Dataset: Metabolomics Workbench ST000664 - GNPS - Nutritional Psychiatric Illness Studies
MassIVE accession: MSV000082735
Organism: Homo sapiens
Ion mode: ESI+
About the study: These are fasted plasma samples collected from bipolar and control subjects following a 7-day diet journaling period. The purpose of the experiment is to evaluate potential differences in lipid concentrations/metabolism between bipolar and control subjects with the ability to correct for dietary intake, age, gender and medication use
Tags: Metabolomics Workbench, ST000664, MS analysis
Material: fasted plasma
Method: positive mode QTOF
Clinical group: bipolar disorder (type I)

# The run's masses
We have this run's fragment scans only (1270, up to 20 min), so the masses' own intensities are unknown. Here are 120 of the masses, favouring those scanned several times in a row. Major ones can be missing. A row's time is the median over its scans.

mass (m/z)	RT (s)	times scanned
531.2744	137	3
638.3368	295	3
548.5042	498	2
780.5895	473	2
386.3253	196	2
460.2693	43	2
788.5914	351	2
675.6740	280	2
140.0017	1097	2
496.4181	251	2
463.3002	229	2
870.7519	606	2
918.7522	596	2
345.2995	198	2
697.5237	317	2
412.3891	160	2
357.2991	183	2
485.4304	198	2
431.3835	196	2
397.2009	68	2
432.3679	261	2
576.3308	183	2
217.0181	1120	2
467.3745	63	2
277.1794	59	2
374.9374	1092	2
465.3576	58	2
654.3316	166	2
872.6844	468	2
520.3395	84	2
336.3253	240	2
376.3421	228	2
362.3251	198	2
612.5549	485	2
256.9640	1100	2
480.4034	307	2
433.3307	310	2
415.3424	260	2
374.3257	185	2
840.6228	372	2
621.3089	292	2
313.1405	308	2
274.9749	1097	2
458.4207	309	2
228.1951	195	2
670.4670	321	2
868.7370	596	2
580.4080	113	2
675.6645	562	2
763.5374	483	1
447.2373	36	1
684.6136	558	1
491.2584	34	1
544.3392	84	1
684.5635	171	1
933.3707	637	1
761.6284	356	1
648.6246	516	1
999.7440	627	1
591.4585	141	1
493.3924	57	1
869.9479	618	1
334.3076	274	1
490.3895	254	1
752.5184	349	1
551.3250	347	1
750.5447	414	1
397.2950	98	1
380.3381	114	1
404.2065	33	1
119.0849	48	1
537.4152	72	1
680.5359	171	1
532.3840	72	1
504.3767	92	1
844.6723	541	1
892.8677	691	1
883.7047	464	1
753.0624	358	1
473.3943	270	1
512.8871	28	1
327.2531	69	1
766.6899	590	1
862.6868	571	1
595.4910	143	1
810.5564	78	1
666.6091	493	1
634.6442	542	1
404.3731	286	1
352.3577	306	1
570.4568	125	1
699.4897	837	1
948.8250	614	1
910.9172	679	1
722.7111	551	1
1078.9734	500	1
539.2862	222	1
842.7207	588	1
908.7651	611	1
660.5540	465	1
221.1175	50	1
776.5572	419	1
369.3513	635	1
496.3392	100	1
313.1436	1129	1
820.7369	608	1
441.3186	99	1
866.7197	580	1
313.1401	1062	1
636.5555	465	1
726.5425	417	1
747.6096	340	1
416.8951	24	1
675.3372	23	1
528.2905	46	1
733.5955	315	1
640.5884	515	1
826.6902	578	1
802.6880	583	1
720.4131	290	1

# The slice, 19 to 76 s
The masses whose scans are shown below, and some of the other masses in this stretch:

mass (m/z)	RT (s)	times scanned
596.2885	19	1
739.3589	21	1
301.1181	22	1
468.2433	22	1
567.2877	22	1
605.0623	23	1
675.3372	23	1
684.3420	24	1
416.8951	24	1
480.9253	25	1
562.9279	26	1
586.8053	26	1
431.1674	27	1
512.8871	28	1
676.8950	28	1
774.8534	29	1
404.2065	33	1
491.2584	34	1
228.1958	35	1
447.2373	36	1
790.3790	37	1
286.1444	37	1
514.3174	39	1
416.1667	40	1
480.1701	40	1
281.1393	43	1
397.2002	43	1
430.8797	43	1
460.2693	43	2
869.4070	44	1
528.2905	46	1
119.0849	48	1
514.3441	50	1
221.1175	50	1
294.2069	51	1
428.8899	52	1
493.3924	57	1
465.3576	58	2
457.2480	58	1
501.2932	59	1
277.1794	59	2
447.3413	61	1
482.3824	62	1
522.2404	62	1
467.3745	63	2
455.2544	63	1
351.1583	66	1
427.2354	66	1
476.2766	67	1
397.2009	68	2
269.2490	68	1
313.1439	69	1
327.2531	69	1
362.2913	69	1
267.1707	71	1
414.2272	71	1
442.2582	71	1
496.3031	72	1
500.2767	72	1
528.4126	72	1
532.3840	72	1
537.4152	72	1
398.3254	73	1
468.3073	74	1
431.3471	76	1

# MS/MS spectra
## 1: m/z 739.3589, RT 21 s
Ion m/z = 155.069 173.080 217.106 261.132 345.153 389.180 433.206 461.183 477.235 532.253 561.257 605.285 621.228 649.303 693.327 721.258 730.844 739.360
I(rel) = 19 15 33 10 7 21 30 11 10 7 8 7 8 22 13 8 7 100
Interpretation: Tentative formulas, best first: C31H55N4O16+, score 0.12. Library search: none.

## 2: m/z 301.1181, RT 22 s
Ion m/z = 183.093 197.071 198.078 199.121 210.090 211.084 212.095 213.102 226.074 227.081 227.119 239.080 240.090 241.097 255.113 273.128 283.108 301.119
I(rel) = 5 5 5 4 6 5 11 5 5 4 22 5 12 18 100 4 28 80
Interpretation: The ion is C16H17N2O4+. Estimated probability 1.00.

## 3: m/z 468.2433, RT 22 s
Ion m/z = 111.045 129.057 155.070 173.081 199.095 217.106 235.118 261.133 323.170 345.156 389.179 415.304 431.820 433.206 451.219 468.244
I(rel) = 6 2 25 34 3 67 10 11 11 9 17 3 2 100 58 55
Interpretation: Ion C20H38NO11+, likely [M+NH4]+ of C20H34O11; structure open. Estimated probability 0.92.
Ranked candidates for C20H34O11 [M+NH4]+:
  0.11 O=C(O)CCCCC(=O)OCCOCCOC(=O)CCCCC(=O)OCCOCCO (in silico)
  0.89 not listed

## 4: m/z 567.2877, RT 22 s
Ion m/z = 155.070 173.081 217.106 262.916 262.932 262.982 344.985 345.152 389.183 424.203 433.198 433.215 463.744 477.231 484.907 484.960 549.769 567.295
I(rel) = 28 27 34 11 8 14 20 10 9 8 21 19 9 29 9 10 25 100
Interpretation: Formula: undetermined. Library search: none.

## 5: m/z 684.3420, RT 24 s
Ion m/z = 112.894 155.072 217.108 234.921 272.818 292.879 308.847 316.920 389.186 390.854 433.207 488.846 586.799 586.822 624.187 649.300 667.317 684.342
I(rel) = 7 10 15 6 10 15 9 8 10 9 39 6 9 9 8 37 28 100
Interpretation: Mass differences fit NH3 to 667.317. The ion is C30H54NO16+. A better scan would help confirm this.

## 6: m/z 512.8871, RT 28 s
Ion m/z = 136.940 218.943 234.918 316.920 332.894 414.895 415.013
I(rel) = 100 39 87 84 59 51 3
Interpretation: Likely inorganic or metal-containing ion. Estimated probability 0.80.

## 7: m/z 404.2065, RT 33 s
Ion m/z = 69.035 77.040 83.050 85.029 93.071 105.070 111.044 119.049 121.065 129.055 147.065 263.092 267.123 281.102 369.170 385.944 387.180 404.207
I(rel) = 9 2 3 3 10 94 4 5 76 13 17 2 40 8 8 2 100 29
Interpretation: Ion C22H30NO6+, likely [M+NH4]+ of C22H26O6; structure open. Estimated probability 0.99.
Ranked candidates for C22H26O6 [M+NH4]+:
  0.47 Cc1ccc(C2OC3COC(c4ccc(C)cc4)OC3C(C(O)CO)O2)cc1
  0.06 Cc1cccc(C2OC3COC(c4cccc(C)c4)OC3C(C(O)CO)O2)c1
  0.05 Cc1ccccc1C1OC2COC(c3ccccc3C)OC2C(C(O)CO)O1
  0.04 Cc1ccc(C2OCC(C3OC(c4ccc(C)cc4)OC3C(O)CO)O2)cc1
  0.38 not listed

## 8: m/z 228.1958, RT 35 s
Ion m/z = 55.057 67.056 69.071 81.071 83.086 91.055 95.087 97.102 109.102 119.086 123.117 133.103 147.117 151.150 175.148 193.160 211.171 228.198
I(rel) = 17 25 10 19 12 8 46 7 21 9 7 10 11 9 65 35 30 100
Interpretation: The ion is C13H26NO2+. Estimated probability 1.00.

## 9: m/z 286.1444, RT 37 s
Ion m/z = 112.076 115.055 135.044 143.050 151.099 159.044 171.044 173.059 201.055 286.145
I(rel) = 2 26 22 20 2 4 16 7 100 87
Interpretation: Level 2: Piperine | C17H19NO3 | [M+H]+ | O=C(C=CC=Cc1ccc2c(c1)OCO2)N1CCCCC1

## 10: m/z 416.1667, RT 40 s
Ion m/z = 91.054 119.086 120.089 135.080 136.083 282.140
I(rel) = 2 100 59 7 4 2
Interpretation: Fragments with one fitting formula: 119.086 C9H11+. Formula: undetermined. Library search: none.

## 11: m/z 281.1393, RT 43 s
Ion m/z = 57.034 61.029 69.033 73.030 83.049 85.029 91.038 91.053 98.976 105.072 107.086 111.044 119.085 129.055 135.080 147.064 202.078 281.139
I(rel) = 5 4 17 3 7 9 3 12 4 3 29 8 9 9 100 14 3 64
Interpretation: The ion is C15H21O5+. Estimated probability 1.00.
Ranked candidates for C15H22O6 [M+H-H2O]+:
  0.18 Cc1ccc(C2OC(CO)C(O)C(C(O)CO)O2)cc1C
  0.08 Cc1ccc(C2OCC(O)C(C(O)C(O)CO)O2)cc1C
  0.74 not listed

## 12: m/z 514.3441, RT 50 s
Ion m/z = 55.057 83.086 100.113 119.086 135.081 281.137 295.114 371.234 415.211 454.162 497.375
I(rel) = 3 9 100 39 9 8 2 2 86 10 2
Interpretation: Fragments with one fitting formula: 119.086 C9H11+, 100.113 C6H14N+, 83.086 C6H11+. Formula: undetermined. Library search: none.

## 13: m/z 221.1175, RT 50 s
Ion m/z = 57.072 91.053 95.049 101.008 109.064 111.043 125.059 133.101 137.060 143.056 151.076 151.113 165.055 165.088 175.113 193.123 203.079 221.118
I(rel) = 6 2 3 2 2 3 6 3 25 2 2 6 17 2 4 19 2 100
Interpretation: The ion is C13H17O3+. Estimated probability 1.00.

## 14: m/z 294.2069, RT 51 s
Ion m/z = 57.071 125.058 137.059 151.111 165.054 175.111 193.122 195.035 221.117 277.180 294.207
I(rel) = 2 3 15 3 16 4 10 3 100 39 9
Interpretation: The ion is C17H28NO3+. Estimated probability 1.00.

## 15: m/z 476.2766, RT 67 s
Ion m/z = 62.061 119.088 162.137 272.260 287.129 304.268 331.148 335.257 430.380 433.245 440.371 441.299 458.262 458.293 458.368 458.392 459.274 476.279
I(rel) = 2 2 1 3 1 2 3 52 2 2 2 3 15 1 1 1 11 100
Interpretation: Lipid: LPE 18:3 (C23H42NO7P, [M+H]+).

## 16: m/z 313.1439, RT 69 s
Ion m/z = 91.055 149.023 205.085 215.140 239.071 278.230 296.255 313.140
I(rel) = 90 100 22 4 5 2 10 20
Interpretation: Likely Benzyl butyl phthalate, CCCCOC(=O)c1ccccc1C(=O)OCc1ccccc1 or a close isomer (C19H20O4, [M+H]+). Estimated probability 0.81.
Ranked candidates for C19H20O4 [M+H]+:
  0.45 Benzyl butyl phthalate, CCCCOC(=O)c1ccccc1C(=O)OCc1ccccc1
  0.55 not listed

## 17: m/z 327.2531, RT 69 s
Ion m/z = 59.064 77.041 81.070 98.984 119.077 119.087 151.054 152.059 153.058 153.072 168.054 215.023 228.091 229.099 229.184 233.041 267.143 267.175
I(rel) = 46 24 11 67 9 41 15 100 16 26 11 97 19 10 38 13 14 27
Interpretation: Best ion formula, uncertain: C19H35O4+. This spectrum alone may not be enough to confirm it.

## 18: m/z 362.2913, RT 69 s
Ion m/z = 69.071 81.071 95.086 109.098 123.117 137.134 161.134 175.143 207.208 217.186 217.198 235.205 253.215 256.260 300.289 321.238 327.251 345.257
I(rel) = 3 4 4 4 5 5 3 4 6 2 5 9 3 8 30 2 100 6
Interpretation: The ion is C19H40NO5+. Estimated probability 0.99.

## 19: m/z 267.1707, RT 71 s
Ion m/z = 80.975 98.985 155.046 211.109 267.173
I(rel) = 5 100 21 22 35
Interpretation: C12H27O4P, seen as [M+H]+; assigned to Tributyl phosphate, CCCCOP(=O)(OCCCC)OCCCC. Estimated probability 0.92.
Ranked candidates for C12H27O4P [M+H]+:
  0.92 Tributyl phosphate, CCCCOP(=O)(OCCCC)OCCCC
  0.08 not listed

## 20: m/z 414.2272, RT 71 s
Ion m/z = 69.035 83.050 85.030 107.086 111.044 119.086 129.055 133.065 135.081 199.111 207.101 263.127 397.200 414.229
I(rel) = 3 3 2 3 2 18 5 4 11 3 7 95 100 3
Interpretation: Mass differences fit NH3 to 397.200. Ion C24H32NO5+, likely [M+NH4]+ of C24H28O5; structure open. Estimated probability 0.86.

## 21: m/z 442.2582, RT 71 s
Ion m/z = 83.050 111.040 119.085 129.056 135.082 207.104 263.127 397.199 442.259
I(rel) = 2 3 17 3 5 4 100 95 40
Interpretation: Mass differences fit C2H7N to 397.199. Fragments with one fitting formula: 135.082 C9H11O+. Tentative formulas, best first: C26H36NO5+, score 0.74. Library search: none.

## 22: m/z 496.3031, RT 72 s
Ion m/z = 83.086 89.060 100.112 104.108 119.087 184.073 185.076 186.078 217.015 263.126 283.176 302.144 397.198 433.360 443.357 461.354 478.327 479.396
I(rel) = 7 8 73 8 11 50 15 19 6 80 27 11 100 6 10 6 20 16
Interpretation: Fragments with one fitting formula: 119.087 C9H11+, 104.108 C5H14NO+, 100.112 C6H14N+, 89.060 C4H9O2+, 83.086 C6H11+. Formula: undetermined. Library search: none.

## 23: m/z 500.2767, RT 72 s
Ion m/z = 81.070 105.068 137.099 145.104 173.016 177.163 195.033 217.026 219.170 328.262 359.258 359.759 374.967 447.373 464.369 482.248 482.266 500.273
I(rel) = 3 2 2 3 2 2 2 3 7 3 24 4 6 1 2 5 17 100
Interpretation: Lipid: LPE 20:5 (C25H42NO7P, [M+H]+).

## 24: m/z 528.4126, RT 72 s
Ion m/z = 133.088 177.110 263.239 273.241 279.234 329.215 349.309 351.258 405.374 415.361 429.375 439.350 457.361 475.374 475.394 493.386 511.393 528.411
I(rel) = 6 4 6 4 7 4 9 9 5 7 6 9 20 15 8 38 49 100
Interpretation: Best ion formula, uncertain: C26H58NO9+. A better scan would help confirm this.

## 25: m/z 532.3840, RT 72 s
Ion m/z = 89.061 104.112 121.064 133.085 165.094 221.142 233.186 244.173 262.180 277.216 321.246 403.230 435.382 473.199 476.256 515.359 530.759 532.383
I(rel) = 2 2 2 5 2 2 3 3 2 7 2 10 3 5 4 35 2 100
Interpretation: Mass differences fit NH3 to 515.359. Likely CC(C)(C)CC(C)(C)c1ccc(OCCOCCOCCOCCOCCOCCOCCO)cc1 (C28H50O8, [M+NH4]+). Estimated probability 0.71.
Ranked candidates for C28H50O8 [M+NH4]+:
  0.71 CC(C)(C)CC(C)(C)c1ccc(OCCOCCOCCOCCOCCOCCOCCO)cc1
  0.03 CCCCCC(C)(C)c1ccc(OCCOCCOCCOCCOCCOCCOCCO)cc1
  0.26 not listed

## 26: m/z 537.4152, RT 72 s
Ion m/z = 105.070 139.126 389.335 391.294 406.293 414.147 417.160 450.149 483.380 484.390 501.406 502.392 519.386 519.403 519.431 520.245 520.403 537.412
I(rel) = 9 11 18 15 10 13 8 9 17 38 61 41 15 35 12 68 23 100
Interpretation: Fragments with one fitting formula: 105.070 C8H9+. Formula: undetermined. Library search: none.

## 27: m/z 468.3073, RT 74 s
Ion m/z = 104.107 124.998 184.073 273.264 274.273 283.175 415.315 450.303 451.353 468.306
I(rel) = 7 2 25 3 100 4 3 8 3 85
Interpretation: The ion is C22H47NO7P+. Estimated probability 1.00.

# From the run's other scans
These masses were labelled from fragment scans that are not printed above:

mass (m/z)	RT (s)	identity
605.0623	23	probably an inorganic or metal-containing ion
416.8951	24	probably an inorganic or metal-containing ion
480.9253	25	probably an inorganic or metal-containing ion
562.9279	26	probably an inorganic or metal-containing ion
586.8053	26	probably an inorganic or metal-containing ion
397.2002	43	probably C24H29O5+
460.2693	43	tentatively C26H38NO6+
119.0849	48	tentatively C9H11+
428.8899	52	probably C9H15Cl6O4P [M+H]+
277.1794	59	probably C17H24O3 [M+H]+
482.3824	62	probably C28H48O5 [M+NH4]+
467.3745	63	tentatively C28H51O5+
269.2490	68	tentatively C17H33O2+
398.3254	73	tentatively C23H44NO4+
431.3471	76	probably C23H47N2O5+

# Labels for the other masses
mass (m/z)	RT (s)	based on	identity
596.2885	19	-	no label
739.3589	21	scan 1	no label
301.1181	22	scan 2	C16H17N2O4+
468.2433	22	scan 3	probably C20H34O11 [M+NH4]+
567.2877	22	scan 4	no label
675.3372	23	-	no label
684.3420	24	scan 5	probably C30H54NO16+
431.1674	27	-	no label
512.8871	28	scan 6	probably an inorganic or metal-containing ion
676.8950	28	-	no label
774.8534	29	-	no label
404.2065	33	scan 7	probably C22H26O6 [M+NH4]+
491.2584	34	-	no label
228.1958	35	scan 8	C13H26NO2+
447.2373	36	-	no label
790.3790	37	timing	probably [2M+NH4]+ of the molecule that gives 404.2065 (C22H26O6)
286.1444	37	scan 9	putatively Piperine, C17H19NO3 [M+H]+
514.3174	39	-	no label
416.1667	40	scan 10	no label
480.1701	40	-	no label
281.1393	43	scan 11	C15H21O5+
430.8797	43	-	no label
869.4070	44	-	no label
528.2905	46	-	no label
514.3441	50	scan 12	no label
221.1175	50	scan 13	C13H17O3+
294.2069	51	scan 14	C17H28NO3+
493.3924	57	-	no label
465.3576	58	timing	probably [M+H]+ of the molecule that gives 482.3824 (C28H48O5)
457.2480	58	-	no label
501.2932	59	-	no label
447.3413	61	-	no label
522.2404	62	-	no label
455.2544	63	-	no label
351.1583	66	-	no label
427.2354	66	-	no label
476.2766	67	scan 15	LPE 18:3, C23H42NO7P [M+H]+
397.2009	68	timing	probably [M+H]+ of the molecule that gives 414.2272 (C24H28O5)
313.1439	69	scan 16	likely Benzyl butyl phthalate or an isomer, C19H20O4 [M+H]+, usually a lab contaminant
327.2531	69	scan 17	tentatively C19H35O4+
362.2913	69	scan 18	C19H40NO5+
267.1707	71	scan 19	Tributyl phosphate, C12H27O4P [M+H]+, usually a lab contaminant
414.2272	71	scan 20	probably C24H28O5 [M+NH4]+
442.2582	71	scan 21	no label
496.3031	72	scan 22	no label
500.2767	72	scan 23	LPE 20:5, C25H42NO7P [M+H]+
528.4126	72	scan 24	tentatively C26H58NO9+
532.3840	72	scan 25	likely CC(C)(C)CC(C)(C)c1ccc(OCCOCCOCCOCCOCCOCCOCCO)cc1, C28H50O8 [M+NH4]+, usually a lab contaminant
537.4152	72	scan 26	no label
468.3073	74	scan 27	C22H47NO7P+

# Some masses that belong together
- At 33 s, 2 masses probably come from one molecule, C22H26O6: 404.2065 [M+NH4]+ and 790.3790 [2M+NH4]+.
- At 62 s, 2 masses probably come from one molecule, C28H48O5: 482.3824 [M+NH4]+ and 465.3576 [M+H]+.
- At 71 s, 2 masses probably come from one molecule, C24H28O5: 414.2272 [M+NH4]+ and 397.2009 [M+H]+.